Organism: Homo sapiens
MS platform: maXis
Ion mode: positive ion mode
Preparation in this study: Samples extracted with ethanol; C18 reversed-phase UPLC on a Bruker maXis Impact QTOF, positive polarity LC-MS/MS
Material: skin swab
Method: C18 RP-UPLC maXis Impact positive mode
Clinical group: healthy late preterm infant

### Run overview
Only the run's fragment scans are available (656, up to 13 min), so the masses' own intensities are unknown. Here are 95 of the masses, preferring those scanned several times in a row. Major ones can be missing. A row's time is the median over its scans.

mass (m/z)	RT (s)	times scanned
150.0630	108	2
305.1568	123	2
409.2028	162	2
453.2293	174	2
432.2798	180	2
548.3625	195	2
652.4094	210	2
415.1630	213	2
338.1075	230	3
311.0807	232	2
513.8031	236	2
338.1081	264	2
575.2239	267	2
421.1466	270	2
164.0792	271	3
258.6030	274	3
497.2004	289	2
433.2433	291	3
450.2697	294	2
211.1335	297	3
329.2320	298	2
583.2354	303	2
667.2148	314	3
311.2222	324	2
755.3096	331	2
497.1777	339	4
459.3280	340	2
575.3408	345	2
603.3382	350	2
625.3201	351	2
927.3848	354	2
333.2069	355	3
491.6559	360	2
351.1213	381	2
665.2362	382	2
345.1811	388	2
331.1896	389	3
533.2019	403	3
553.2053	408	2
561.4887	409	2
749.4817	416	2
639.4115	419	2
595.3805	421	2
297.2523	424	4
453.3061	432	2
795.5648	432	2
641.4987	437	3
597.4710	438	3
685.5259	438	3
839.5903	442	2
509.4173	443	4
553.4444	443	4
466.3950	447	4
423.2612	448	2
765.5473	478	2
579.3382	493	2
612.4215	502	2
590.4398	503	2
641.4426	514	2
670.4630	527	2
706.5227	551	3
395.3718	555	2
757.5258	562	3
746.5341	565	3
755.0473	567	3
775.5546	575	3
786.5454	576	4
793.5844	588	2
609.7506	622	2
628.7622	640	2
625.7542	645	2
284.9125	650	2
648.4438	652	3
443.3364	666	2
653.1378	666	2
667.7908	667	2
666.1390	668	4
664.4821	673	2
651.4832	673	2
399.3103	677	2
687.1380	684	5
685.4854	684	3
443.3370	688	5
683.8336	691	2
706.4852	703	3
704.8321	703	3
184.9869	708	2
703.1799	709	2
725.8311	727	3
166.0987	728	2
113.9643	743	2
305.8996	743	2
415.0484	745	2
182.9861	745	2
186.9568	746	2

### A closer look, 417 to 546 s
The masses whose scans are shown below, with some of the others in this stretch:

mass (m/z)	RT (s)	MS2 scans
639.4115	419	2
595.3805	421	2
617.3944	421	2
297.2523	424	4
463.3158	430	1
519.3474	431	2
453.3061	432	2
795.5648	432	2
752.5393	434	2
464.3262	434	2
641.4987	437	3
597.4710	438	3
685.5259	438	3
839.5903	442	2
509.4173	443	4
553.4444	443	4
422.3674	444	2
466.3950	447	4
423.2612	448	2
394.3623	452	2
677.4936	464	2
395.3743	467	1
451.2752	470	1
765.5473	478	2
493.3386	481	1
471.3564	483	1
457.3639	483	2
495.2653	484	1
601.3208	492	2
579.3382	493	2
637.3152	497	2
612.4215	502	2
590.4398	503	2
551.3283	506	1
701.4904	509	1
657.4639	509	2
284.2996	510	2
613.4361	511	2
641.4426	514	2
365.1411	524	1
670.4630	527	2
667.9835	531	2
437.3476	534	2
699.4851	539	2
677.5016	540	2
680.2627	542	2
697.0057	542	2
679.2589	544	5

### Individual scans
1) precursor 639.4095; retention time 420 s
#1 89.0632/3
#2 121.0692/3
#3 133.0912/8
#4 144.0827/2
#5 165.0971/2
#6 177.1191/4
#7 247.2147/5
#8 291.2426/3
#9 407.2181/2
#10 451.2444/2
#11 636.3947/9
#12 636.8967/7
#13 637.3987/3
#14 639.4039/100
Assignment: Tentative composition C33H60NaO10+. This scan alone may not settle the call.

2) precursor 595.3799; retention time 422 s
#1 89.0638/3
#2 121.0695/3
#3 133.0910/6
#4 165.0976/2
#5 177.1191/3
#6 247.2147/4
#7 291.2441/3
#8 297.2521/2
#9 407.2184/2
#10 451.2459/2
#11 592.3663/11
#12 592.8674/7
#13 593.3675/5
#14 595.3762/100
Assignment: Tentative composition C31H56NaO9+. This scan alone may not settle the call.

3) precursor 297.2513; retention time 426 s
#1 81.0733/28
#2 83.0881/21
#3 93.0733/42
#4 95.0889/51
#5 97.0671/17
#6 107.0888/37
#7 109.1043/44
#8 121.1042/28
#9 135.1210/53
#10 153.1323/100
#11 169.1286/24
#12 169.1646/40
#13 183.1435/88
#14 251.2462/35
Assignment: Losses from the precursor: CH2O2 to 251.2462.

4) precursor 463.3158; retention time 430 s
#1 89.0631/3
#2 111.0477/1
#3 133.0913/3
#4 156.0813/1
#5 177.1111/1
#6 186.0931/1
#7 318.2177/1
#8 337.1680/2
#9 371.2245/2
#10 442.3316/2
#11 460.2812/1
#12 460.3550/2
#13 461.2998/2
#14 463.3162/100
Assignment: Tentative composition C24H44N2NaO5+. Another ion of the same compound would help confirm this.

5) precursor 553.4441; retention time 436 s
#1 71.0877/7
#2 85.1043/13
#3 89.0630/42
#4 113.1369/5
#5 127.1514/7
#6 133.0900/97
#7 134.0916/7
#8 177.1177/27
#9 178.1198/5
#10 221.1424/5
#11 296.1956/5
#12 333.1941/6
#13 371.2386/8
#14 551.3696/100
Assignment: Tentative composition C28H61N2O8+. Another ion of the same compound would help confirm this. Some main peaks are unassigned, so the spectrum may be mixed.

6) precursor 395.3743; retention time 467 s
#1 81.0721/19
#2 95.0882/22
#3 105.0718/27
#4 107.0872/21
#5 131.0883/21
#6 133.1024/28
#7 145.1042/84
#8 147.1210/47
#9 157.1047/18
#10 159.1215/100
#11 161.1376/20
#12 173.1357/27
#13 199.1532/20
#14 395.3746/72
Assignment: By mass alone: 107.0872 C8H11+.

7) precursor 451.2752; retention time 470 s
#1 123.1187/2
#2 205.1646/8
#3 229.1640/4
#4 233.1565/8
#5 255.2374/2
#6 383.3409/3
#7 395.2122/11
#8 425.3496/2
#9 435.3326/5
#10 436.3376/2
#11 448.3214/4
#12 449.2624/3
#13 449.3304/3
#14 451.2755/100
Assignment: Losses from the precursor: C4H8 to 395.2122. By mass alone: 123.1187 C9H15+.

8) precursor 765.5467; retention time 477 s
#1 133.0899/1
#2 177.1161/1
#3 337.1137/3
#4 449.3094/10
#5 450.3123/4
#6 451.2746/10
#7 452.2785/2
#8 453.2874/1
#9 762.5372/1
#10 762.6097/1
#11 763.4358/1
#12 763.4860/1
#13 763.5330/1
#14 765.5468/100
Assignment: Tentative composition C42H79NaO8P+. Another ion of the same compound would help confirm this.

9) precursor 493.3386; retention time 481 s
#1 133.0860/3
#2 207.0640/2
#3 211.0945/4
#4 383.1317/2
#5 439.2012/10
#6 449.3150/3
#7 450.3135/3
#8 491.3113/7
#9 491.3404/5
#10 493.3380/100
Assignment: Tentative composition C29H46N2NaO3+. Another ion of the same compound would help confirm this.

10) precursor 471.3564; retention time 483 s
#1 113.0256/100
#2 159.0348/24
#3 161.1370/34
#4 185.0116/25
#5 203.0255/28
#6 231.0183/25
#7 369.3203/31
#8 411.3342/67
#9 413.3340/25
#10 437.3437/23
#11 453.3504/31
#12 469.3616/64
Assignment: Losses from the precursor: C2H4O2 to 411.3342. Tentative composition C29H47N2O3+. This scan alone may not settle the call.

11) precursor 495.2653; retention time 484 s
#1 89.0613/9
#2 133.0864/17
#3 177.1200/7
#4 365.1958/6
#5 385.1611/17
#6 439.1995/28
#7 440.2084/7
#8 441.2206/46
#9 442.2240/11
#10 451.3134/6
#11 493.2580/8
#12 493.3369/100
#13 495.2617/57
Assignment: Losses from the precursor: C4H8 to 439.1995. The ion is C30H40O4P+. This scan alone may not settle the call.

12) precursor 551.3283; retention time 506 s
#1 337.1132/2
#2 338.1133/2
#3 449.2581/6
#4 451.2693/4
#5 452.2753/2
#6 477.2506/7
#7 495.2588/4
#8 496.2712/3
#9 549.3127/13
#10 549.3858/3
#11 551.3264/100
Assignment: Ion C33H44FN2O4+, likely [M+H]+ of C33H43FN2O4; structure open. This scan alone may not settle the call.
Candidates for C33H43FN2O4 [M+H]+, with the chance of each:
Cc1nc2c(cc(C3CCC(C)(C)CC3)n2C)c(-c2cc(F)c3c(c2C)CCCO3)c1C(OC(C)(C)C)C(=O)O 27%
not listed 73%

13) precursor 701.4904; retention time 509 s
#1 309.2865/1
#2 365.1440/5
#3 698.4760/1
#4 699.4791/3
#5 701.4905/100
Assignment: Tentative composition C36H70NaO11+. This scan alone may not settle the call.

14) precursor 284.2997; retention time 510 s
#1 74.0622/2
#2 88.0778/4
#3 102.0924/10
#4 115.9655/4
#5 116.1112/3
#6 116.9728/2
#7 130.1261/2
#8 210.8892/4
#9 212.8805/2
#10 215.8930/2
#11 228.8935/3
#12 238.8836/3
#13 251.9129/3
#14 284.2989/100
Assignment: Likely inorganic or metal-containing ion. This scan alone may not settle the call.

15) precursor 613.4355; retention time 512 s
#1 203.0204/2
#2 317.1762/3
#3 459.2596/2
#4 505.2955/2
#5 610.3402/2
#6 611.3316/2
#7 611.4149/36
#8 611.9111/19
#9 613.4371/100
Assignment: Tentative composition C32H62NaO9+. Another ion of the same compound would help confirm this.

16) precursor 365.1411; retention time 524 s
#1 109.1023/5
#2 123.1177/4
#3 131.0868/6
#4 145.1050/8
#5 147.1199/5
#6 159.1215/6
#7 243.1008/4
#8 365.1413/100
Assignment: Tentative composition C20H22NaO5+. This scan alone may not settle the call.

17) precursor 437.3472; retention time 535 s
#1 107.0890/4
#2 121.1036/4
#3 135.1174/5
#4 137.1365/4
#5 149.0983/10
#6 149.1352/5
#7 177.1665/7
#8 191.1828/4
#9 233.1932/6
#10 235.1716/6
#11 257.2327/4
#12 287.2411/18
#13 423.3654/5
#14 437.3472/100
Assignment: The ion is C30H45O2+. This scan alone may not settle the call.

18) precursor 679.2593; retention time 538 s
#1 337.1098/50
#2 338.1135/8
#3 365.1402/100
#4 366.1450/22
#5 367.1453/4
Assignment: Ranked ion formulas (unconfirmed): C33H43O15+, score 0.40.

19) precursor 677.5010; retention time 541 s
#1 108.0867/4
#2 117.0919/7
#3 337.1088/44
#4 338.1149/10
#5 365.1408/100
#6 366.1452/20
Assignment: Tentative composition C37H70N2NaO7+. This scan alone may not settle the call.

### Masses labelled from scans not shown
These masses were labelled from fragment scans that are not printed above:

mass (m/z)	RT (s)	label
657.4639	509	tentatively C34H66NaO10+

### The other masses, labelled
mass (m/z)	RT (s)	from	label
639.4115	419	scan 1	tentatively C33H60NaO10+
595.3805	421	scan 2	tentatively C31H56NaO9+
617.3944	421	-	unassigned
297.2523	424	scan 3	unassigned
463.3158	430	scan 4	tentatively C24H44N2NaO5+
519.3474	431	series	probably an ethoxylated polymer, in a series with steps of C2H4O
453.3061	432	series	probably an ethoxylated polymer, in a series with steps of C2H4O
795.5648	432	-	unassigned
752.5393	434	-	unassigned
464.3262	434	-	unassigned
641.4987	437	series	probably an ethoxylated polymer, in a series with steps of C2H4O
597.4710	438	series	probably an ethoxylated polymer, in a series with steps of C2H4O
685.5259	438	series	probably an ethoxylated polymer, in a series with steps of C2H4O
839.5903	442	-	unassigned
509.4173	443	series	probably an ethoxylated polymer, in a series with steps of C2H4O
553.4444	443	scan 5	tentatively C28H61N2O8+ (the spectrum may be mixed)
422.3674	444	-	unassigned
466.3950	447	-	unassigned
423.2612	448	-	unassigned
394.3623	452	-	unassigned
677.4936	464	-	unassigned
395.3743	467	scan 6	unassigned
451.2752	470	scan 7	unassigned
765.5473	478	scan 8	tentatively C42H79NaO8P+
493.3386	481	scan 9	tentatively C29H46N2NaO3+
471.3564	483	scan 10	tentatively C29H47N2O3+
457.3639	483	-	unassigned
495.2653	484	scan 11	probably C30H40O4P+
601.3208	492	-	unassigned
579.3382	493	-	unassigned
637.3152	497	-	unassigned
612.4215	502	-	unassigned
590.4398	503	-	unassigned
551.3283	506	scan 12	probably C33H43FN2O4 [M+H]+
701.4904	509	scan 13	tentatively C36H70NaO11+
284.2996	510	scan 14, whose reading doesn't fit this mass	unassigned
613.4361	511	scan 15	tentatively C32H62NaO9+
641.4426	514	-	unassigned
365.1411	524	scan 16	tentatively C20H22NaO5+
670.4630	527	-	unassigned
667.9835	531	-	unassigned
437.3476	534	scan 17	probably C30H45O2+
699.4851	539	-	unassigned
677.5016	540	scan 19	tentatively C37H70N2NaO7+
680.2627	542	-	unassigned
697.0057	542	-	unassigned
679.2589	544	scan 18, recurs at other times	unassigned (perhaps background, or a peak's tail)